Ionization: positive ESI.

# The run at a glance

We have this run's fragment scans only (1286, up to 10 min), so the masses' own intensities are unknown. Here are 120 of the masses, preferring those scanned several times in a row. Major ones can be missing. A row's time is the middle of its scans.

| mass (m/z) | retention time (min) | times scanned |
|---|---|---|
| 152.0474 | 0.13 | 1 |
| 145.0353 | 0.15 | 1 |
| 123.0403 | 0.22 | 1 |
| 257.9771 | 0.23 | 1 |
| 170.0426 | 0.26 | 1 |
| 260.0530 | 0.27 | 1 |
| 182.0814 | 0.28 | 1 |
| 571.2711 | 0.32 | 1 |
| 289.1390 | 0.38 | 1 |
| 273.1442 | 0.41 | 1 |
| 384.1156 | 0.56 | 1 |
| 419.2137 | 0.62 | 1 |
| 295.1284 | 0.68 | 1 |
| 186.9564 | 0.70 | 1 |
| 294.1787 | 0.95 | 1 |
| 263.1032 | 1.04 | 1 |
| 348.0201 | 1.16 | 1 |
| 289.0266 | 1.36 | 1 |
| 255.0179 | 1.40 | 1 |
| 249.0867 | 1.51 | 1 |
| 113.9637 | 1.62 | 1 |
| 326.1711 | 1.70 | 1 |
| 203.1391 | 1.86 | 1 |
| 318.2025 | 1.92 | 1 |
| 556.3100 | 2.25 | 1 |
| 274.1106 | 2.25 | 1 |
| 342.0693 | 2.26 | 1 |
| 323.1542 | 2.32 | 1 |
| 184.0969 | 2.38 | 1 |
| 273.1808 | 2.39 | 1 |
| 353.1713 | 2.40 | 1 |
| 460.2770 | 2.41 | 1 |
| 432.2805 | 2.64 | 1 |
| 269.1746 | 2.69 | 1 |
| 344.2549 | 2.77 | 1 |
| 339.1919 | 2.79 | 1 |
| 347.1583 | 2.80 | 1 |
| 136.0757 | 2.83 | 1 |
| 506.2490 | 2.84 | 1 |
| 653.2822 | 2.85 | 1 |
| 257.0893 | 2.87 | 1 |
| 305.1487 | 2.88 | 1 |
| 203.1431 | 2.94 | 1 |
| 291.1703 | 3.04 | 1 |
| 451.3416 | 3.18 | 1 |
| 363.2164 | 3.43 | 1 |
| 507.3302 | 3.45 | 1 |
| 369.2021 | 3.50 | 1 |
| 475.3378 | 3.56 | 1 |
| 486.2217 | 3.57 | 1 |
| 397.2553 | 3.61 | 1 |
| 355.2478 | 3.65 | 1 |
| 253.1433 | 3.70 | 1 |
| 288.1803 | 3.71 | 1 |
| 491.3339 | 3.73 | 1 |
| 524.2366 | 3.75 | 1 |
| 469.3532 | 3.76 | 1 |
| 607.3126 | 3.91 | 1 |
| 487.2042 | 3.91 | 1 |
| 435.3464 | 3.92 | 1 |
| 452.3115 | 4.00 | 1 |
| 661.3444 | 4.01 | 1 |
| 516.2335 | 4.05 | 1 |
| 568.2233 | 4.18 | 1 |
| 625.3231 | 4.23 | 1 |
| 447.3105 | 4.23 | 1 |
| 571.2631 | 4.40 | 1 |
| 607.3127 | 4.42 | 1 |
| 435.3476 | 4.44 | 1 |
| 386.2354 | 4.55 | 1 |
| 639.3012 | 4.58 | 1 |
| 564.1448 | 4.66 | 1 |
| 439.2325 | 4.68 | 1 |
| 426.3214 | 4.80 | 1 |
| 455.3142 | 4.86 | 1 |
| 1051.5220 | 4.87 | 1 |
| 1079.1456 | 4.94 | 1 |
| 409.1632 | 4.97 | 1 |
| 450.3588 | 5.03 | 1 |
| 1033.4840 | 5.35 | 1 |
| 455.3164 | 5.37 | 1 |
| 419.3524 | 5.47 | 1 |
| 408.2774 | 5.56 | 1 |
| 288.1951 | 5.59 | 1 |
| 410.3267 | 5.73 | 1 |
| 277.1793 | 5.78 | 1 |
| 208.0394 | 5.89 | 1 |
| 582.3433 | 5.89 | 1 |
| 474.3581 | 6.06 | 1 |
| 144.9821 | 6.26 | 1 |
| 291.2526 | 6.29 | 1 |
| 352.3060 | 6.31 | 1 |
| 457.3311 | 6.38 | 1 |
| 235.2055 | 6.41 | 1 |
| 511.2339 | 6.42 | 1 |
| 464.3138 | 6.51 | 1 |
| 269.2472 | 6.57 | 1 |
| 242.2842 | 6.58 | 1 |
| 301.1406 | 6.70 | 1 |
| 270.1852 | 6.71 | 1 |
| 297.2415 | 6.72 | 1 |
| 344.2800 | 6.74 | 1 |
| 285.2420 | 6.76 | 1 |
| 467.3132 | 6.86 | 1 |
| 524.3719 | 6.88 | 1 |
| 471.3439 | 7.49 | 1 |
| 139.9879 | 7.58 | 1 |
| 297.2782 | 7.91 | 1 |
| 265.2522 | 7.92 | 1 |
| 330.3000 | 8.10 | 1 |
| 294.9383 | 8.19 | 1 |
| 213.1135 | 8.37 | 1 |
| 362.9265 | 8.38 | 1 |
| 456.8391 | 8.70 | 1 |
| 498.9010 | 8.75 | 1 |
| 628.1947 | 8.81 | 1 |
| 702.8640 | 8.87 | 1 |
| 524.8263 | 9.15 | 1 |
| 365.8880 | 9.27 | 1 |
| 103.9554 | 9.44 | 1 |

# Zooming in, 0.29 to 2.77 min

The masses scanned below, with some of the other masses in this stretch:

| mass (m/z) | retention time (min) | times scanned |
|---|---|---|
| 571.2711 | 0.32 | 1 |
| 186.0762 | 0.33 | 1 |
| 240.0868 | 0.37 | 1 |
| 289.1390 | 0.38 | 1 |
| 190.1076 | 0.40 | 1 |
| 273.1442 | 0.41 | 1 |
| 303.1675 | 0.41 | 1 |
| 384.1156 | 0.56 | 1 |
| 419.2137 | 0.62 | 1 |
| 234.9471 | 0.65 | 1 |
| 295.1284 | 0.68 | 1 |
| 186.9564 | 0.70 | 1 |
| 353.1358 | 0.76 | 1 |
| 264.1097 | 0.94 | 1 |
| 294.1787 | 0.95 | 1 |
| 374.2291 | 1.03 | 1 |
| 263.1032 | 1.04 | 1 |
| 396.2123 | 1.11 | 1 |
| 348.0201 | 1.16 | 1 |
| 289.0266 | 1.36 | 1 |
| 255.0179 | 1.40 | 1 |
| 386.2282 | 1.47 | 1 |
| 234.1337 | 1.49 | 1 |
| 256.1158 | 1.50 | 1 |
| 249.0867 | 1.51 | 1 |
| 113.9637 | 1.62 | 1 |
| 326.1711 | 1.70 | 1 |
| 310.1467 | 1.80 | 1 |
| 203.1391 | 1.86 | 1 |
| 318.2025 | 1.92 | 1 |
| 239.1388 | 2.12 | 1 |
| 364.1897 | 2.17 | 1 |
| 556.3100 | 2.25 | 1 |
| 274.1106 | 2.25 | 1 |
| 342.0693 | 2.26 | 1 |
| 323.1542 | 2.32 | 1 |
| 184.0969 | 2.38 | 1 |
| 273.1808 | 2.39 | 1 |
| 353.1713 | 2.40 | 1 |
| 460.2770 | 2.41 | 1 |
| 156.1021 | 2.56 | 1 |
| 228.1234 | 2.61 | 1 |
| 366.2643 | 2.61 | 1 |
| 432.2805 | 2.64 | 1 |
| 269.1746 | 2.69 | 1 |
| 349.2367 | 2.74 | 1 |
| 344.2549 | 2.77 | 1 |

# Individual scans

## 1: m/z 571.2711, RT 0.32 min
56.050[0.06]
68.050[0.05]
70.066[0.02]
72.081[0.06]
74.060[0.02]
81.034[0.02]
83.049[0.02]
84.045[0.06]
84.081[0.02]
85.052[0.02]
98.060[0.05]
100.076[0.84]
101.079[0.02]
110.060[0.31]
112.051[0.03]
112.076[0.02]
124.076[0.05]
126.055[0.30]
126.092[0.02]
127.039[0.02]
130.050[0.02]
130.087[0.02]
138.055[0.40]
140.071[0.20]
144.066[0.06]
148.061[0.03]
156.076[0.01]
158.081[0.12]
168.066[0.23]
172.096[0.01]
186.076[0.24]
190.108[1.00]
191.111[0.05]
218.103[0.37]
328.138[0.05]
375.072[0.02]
Small ions: 158.081 C7H12NO3+, 144.066 C6H10NO3+, 84.045 C4H6NO+, 72.081 C4H10N+, 56.050 C3H6N+. No confident formula. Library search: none.

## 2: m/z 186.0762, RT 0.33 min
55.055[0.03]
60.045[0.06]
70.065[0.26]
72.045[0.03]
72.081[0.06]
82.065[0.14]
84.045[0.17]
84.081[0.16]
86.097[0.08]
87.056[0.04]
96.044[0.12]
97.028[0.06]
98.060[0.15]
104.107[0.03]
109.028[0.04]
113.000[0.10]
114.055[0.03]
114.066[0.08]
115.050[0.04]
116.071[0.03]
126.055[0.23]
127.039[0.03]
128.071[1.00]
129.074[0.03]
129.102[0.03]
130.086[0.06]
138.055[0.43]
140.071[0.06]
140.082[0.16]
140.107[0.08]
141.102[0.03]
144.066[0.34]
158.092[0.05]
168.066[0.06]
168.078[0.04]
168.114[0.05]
Ion formula C8H12NO4+; adduct and structure open. Possibly formed in the source.
Peaks:
  60.045: C2H6NO+
  70.065: C4H8N+
  72.081: C4H10N+
  82.065: C5H8N+
  84.045: C4H6NO+
  84.081: C5H10N+
  86.097: C5H12N+ (loss of C3O4)
  96.044: C5H6NO+ (loss of C3H6O3)
  97.028: C5H5O2+ (loss of C3H7NO2)
  98.060: C5H8NO+ (loss of C3H4O3)
  109.028: C6H5O2+ (loss of C2H7NO2)
  126.055: C6H8NO2+ (loss of C2H4O2)
  128.071: C6H10NO2+ (loss of C2H2O2)
  130.086: C6H12NO2+ (loss of C2O2)
  138.055: C7H8NO2+ (loss of CH4O2)
  140.071: C7H10NO2+ (loss of CH2O2)
  144.066: C6H10NO3+ (loss of C2H2O)
  168.066: C8H10NO3+ (loss of H2O)

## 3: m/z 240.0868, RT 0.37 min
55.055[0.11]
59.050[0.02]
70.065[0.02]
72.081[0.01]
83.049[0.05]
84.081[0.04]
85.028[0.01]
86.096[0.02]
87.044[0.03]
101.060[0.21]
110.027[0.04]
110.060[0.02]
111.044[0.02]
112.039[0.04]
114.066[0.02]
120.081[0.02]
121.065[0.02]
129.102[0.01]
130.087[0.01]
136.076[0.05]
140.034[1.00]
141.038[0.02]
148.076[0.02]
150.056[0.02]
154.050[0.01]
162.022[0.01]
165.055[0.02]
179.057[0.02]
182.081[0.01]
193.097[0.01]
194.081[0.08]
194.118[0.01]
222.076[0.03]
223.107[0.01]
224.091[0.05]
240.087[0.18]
Ion C11H14NO5+, likely [M+H]+ of C11H13NO5; structure open.
Peaks:
  55.055: C4H7+
  83.049: C5H7O+
  101.060: C5H9O2+
  112.039: C5H6NO2+
  136.076: C8H10NO+
  140.034: C6H6NO3+
  194.081: C10H12NO3+ (loss of CH2O2)
  240.087: C11H14NO5+ precursor

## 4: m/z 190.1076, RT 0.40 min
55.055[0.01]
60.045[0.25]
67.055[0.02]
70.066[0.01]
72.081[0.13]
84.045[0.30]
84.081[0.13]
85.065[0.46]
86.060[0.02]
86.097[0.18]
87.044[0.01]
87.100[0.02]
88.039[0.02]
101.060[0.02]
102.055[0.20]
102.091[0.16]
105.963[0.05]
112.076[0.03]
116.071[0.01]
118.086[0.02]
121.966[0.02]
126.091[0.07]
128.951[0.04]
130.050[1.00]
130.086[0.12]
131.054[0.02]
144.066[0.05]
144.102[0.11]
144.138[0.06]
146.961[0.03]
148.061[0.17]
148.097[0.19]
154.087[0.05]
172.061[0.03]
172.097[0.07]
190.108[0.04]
Ion formula C8H16NO4+; adduct and structure open. Class: Carboxylic acids and derivatives.
Peaks:
  60.045: C2H6NO+
  72.081: C4H10N+
  84.045: C4H6NO+
  84.081: C5H10N+
  85.065: C5H9O+
  86.097: C5H12N+
  102.055: C4H8NO2+ (loss of C4H8O2)
  102.091: C5H12NO+ (loss of C3H4O3)
  126.091: C7H12NO+ (loss of CH2O2 + H2O)
  130.050: C5H8NO3+ (loss of C3H8O)
  130.086: C6H12NO2+ (loss of C2H4O2)
  144.066: C6H10NO3+ (loss of C2H6O)
  144.102: C7H14NO2+ (loss of CH2O2)
  148.061: C5H10NO4+ (loss of C3H6)
  148.097: C6H14NO3+ (loss of C2H2O)
  154.087: C8H12NO2+ (loss of 2 H2O)
  172.097: C8H14NO3+ (loss of H2O)
  190.108: C8H16NO4+ precursor

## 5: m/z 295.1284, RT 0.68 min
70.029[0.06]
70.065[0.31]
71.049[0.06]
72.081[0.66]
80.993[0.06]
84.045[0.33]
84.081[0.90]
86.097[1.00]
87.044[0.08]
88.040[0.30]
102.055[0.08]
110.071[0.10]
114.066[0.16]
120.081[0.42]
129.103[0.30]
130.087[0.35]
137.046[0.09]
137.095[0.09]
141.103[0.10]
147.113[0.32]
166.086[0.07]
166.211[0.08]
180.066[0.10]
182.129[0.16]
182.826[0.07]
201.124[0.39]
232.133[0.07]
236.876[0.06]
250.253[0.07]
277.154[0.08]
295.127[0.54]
Tentative composition C14H19N2O5+.
Peaks:
  70.029: C3H4NO+
  70.065: C4H8N+
  71.049: C4H7O+
  72.081: C4H10N+
  84.045: C4H6NO+
  84.081: C5H10N+
  86.097: C5H12N+
  87.044: C4H7O2+
  88.040: C3H6NO2+
  102.055: C4H8NO2+
  120.081: C8H10N+
  129.103: C6H13N2O+
  130.087: C6H12NO2+
  137.095: C9H13O+
  141.103: C7H13N2O+
  147.113: C6H15N2O2+
  166.086: C9H12NO2+
  180.066: C9H10NO3+
  295.127: C14H19N2O5+ precursor

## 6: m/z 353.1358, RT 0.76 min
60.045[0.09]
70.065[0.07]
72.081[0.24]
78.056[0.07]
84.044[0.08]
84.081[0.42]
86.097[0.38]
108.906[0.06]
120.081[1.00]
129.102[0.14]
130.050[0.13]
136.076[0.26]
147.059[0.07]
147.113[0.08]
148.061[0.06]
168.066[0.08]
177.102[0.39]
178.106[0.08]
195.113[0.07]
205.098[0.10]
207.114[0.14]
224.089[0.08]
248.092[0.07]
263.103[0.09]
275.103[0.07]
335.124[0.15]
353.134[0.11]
Neutral losses: C6H8O6 to 177.102. Small ions: 147.113 C6H15N2O2+, 136.076 C8H10NO+, 130.050 C5H8NO3+, 120.081 C8H10N+, 86.097 C5H12N+, 84.081 C5H10N+, 84.044 C4H6NO+, 78.056 C2H8NO2+, 72.081 C4H10N+, 70.065 C4H8N+, 60.045 C2H6NO+. Often a marker: 136.076 (tyrosine immonium), 120.081 (phenylalanine immonium), 86.097 (leucine or isoleucine immonium); isomers are possible. Tentative formulas, best first: C17H17N6O3+, score 0.42; C16H21N2O7+, score 0.09. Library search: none.

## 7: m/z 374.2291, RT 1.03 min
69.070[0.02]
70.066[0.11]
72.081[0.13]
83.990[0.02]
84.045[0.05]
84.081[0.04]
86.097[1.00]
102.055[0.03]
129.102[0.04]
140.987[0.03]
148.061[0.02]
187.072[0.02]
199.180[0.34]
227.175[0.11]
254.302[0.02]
Tentatively Ile-Ile-Glu, CCC(C)C(N)C(=O)NC(C(=O)NC(CCC(=O)O)C(=O)O)C(C)CC or a related isomer (C17H31N3O6, [M+H]+).
Structure candidates for C17H31N3O6 [M+H]+, most likely first:
  Ile-Ile-Glu, CCC(C)C(N)C(=O)NC(C(=O)NC(CCC(=O)O)C(=O)O)C(C)CC 0.17
  Leu-Leu-Glu, CC(C)CC(N)C(=O)NC(CC(C)C)C(=O)NC(CCC(=O)O)C(=O)O 0.10
  Ile-Leu-Glu, CCC(C)C(N)C(=O)NC(CC(C)C)C(=O)NC(CCC(=O)O)C(=O)O 0.07
  Leu-Ile-Glu, CCC(C)C(NC(=O)C(N)CC(C)C)C(=O)NC(CCC(=O)O)C(=O)O 0.05
  none of these 0.61
Peaks:
  70.066: C4H8N+
  72.081: C4H10N+
  84.045: C4H6NO+
  86.097: C5H12N+
  199.180: C11H23N2O+
  227.175: C12H23N2O2+

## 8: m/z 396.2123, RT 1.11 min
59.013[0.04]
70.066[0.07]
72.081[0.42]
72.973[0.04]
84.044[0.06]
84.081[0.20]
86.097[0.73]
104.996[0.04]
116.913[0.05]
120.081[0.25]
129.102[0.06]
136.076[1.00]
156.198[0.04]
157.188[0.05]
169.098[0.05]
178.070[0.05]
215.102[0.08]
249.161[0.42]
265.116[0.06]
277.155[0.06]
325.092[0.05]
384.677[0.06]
Appears at about the same time as scan 7, and together they fit one molecule, C17H31N3O6, as [M+H]+ there and [M+Na]+ here. Going by this scan only: Tentatively Leu-Tyr-Thr, CC(C)CC(N)C(=O)NC(Cc1ccc(O)cc1)C(=O)NC(C(=O)O)C(C)O or a related isomer (C19H29N3O6, [M+H]+).
Peaks:
  59.013: C2H3O2+
  70.066: C4H8N+
  72.081: C4H10N+
  84.044: C4H6NO+
  84.081: C5H10N+
  86.097: C5H12N+
  120.081: C8H10N+
  129.102: C6H13N2O+
  136.076: C8H10NO+
  169.098: C8H13N2O2+
  215.102: C9H15N2O4+
  249.161: C14H21N2O2+
  277.155: C15H21N2O3+

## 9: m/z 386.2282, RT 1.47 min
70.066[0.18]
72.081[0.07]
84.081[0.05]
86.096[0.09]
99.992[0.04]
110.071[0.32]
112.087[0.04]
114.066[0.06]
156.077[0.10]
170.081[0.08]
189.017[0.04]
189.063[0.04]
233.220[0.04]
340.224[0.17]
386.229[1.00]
Tentative composition C18H32N3O6+.
Peaks:
  70.066: C4H8N+
  72.081: C4H10N+
  84.081: C5H10N+
  86.096: C5H12N+
  110.071: C5H8N3+
  112.087: C5H10N3+
  114.066: C4H8N3O+
  156.077: C6H10N3O2+
  170.081: C8H12NO3+
  340.224: C17H30N3O4+ (loss of CH2O2)
  386.229: C18H32N3O6+ precursor

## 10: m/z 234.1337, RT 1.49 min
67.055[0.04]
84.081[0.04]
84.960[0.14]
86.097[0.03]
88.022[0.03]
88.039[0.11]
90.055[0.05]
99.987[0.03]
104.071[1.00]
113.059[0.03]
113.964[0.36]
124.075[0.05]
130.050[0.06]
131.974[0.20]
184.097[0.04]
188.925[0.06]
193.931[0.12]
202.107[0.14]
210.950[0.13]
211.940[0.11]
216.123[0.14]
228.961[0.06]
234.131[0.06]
[M+H]+ of C10H19NO5; best candidate, uncertain: Methyl pantothenate, COC(=O)CCNC(=O)C(O)C(C)(C)CO.
Structure candidates for C10H19NO5 [M+H]+, most likely first:
  Methyl pantothenate, COC(=O)CCNC(=O)C(O)C(C)(C)CO 0.56
  none of these 0.44
Peaks:
  67.055: C5H7+
  84.081: C5H10N+
  88.039: C3H6NO2+
  90.055: C3H8NO2+
  104.071: C4H10NO2+
  124.075: C7H10NO+
  130.050: C5H8NO3+
  184.097: C9H14NO3+
  202.107: C9H16NO4+ (loss of CH4O)
  216.123: C10H18NO4+ (loss of H2O)
  234.131: C10H20NO5+ precursor

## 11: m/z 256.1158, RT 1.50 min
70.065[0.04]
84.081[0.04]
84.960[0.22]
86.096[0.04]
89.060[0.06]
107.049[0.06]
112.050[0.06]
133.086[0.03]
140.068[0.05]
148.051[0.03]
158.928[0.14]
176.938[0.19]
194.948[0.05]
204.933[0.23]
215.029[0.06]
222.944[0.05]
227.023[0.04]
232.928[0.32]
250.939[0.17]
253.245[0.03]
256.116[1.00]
Appears at about the same time as scan 10, and the two masses fit one molecule, C10H19NO5, as [M+H]+ there and [M+Na]+ here. That would make the ion C10H19NNaO5+.

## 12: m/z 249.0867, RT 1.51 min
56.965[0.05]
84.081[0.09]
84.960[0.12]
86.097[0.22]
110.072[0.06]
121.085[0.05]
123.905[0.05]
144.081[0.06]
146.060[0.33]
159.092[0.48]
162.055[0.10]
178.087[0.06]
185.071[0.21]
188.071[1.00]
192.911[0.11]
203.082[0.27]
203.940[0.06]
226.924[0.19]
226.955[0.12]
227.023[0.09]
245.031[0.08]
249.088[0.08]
[M+H]+ of C12H12N2O4; best candidate, uncertain: 2-(carboxyamino)-3-(1H-indol-3-yl)propanoic acid, O=C(O)NC(Cc1c[nH]c2ccccc12)C(=O)O.
Structure candidates for C12H12N2O4 [M+H]+, most likely first:
  2-(carboxyamino)-3-(1H-indol-3-yl)propanoic acid, O=C(O)NC(Cc1c[nH]c2ccccc12)C(=O)O 0.62
  none of these 0.38
Peaks:
  144.081: C10H10N+
  146.060: C9H8NO+
  159.092: C10H11N2+ (loss of C2H2O4)
  162.055: C9H8NO2+ (loss of C3H5NO2)
  178.087: C10H12NO2+ (loss of C2HNO2)
  185.071: C11H9N2O+ (loss of CH2O2 + H2O)
  188.071: C11H10NO2+ (loss of CH3NO2)
  203.082: C11H11N2O2+ (loss of CH2O2)
  249.088: C12H13N2O4+ precursor

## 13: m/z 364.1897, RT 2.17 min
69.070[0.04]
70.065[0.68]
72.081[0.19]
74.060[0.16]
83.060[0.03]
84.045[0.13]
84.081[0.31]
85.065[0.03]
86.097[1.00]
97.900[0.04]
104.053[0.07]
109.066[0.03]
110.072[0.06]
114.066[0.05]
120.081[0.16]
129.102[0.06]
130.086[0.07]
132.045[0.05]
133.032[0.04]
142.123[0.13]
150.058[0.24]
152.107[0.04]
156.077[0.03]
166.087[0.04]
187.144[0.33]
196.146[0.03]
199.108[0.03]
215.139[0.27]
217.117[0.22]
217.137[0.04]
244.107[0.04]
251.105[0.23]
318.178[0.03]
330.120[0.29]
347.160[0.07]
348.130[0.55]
Tentatively Ile-Met-Thr, CCC(C)C(N)C(=O)NC(CCSC)C(=O)NC(C(=O)O)C(C)O or a related isomer (C15H29N3O5S, [M+H]+).
Peaks:
  70.065: C4H8N+
  72.081: C4H10N+
  74.060: C3H8NO+
  84.045: C4H6NO+
  84.081: C5H10N+
  86.097: C5H12N+
  104.053: C4H10NS+
  110.072: C5H8N3+
  114.066: C4H8N3O+
  120.081: C8H10N+
  129.102: C6H13N2O+
  130.086: C6H12NO2+
  132.045: C8H6NO+
  133.032: C5H9O2S+
  142.123: C8H16NO+
  150.058: C5H12NO2S+
  187.144: C9H19N2O2+
  215.139: C10H19N2O3+
  217.117: C9H17N2O4+
  251.105: C9H19N2O4S+

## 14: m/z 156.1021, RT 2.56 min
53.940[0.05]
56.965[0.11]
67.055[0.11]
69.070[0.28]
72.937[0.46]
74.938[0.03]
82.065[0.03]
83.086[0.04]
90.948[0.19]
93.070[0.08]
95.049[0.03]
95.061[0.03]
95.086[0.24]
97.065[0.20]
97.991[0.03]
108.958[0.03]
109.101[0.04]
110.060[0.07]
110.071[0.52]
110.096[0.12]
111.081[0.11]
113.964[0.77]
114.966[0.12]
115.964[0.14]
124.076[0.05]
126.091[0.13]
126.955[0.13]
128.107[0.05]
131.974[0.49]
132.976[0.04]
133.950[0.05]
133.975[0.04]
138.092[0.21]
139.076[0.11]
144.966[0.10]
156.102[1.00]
Ion formula C8H14NO2+; adduct and structure open.

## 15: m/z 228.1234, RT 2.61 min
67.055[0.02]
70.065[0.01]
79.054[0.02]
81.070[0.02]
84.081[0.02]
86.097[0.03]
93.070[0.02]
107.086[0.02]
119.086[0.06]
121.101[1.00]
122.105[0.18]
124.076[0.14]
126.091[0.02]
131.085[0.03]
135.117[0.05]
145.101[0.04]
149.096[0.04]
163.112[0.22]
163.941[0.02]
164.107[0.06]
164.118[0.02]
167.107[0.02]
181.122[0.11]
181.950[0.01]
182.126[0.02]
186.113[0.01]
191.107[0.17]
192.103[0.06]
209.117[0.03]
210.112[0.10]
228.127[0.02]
Ion C11H18NO4+, likely [M+H]+ of C11H17NO4; structure open.
Peaks:
  119.086: C9H11+
  121.101: C9H13+
  124.076: C7H10NO+
  135.117: C10H15+ (loss of CH3NO4)
  149.096: C10H13O+ (loss of CH5NO3)
  164.107: C10H14NO+ (loss of CH2O2 + H2O)
  192.103: C11H14NO2+ (loss of 2 H2O)
  210.112: C11H16NO3+ (loss of H2O)

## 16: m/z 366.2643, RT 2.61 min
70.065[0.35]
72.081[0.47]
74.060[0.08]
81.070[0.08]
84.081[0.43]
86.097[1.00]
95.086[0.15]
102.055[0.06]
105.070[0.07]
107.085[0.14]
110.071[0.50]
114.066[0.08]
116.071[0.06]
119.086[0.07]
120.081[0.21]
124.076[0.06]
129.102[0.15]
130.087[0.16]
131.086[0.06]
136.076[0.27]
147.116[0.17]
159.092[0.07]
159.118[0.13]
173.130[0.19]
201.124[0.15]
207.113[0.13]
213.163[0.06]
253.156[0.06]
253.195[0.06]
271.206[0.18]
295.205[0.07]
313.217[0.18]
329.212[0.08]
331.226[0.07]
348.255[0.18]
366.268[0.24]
Tentative composition C21H36NO4+.
Peaks:
  70.065: C4H8N+
  72.081: C4H10N+
  74.060: C3H8NO+
  81.070: C6H9+
  84.081: C5H10N+
  86.097: C5H12N+
  95.086: C7H11+
  102.055: C4H8NO2+
  105.070: C8H9+
  107.085: C8H11+
  116.071: C5H10NO2+
  119.086: C9H11+
  120.081: C8H10N+
  124.076: C7H10NO+
  130.087: C6H12NO2+
  131.086: C10H11+
  136.076: C8H10NO+
  159.118: C12H15+
  253.195: C19H25+
  271.206: C19H27O+
  295.205: C21H27O+
  313.217: C21H29O2+ (loss of 2 H2O + NH3)
  331.226: C21H31O3+ (loss of H2O + NH3)
  348.255: C21H34NO3+ (loss of H2O)
  366.268: C21H36NO4+ precursor

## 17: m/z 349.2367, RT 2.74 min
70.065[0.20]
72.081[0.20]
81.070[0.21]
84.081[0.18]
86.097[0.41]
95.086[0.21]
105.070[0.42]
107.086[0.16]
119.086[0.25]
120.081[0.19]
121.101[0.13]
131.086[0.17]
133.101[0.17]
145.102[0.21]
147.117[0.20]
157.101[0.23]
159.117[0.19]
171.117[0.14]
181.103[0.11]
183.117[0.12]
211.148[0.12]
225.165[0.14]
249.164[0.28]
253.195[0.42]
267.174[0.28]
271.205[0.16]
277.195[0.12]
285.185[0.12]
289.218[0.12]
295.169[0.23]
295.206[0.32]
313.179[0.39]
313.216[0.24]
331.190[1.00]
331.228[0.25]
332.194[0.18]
Neutral losses: H2O to 331.228, 2 H2O to 313.216, 3 H2O to 295.206. Small ions: 171.117 C13H15+, 159.117 C12H15+, 157.101 C12H13+, 147.117 C11H15+, 145.102 C11H13+, 133.101 C10H13+, 131.086 C10H11+, 121.101 C9H13+, 120.081 C8H10N+, 119.086 C9H11+, 107.086 C8H11+, 105.070 C8H9+, 95.086 C7H11+, 86.097 C5H12N+, 84.081 C5H10N+, 81.070 C6H9+, 72.081 C4H10N+, 70.065 C4H8N+. Often a marker: 120.081 (phenylalanine immonium), 86.097 (leucine or isoleucine immonium), 84.081 (lysine or pipecolate immonium); isomers are possible. No confident formula. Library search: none.

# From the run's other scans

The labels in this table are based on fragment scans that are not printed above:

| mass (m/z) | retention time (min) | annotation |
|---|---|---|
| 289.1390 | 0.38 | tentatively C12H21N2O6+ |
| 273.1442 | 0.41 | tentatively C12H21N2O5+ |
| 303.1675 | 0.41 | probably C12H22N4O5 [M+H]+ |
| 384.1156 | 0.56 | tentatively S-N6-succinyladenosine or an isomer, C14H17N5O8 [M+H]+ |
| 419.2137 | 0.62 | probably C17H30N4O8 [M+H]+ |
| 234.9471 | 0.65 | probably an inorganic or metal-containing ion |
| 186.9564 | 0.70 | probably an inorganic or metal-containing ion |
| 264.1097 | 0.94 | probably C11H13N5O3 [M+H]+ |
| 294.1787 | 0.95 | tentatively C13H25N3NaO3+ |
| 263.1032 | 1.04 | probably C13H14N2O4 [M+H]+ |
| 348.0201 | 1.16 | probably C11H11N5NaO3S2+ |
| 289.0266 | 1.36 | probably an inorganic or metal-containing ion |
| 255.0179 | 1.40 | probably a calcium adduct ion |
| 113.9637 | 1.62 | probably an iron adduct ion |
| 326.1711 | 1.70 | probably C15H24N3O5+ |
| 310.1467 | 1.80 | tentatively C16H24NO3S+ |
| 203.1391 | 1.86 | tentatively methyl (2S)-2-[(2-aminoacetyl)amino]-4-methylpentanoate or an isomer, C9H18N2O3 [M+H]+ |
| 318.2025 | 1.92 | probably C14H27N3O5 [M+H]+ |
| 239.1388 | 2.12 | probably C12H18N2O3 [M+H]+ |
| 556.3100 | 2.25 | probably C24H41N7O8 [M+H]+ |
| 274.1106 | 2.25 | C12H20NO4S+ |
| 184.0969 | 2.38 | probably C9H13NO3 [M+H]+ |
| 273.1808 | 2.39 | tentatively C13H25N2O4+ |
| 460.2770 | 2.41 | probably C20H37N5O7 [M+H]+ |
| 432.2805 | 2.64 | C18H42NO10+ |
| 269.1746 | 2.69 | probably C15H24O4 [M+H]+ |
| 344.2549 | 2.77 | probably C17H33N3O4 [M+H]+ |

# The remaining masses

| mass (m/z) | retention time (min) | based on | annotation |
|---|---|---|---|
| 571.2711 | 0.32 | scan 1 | unknown |
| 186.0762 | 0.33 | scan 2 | C8H12NO4+ |
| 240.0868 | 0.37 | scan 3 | probably C11H13NO5 [M+H]+ |
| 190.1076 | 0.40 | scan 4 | C8H16NO4+ |
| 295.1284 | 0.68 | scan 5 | tentatively C14H19N2O5+ |
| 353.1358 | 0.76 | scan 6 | unknown |
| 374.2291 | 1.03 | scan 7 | tentatively Ile-Ile-Glu or an isomer, C17H31N3O6 [M+H]+ |
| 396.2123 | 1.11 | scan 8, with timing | tentatively Leu-Tyr-Thr or an isomer, C19H29N3O6 [M+H]+, though it may just be [M+Na]+ of the molecule that gives 374.2291 (tentatively Ile-Ile-Glu or an isomer) |
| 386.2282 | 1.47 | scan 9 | tentatively C18H32N3O6+ |
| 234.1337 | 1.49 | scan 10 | tentatively Methyl pantothenate, C10H19NO5 [M+H]+ |
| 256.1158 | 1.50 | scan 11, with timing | probably [M+Na]+ of the molecule that gives 234.1337 (tentatively Methyl pantothenate) |
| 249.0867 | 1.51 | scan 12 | tentatively 2-(carboxyamino)-3-(1H-indol-3-yl)propanoic acid, C12H12N2O4 [M+H]+ |
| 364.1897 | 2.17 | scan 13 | tentatively Ile-Met-Thr or an isomer, C15H29N3O5S [M+H]+ |
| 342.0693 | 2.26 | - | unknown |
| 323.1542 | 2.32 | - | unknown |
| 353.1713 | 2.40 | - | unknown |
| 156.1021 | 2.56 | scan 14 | probably C8H14NO2+ |
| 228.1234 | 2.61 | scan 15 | probably C11H17NO4 [M+H]+ |
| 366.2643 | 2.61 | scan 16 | tentatively C21H36NO4+ |
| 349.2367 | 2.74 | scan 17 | unknown |

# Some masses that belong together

- At 1.49 min, 2 masses probably come from one molecule, tentatively Methyl pantothenate (C10H19NO5): 234.1337 [M+H]+ and 256.1158 [M+Na]+.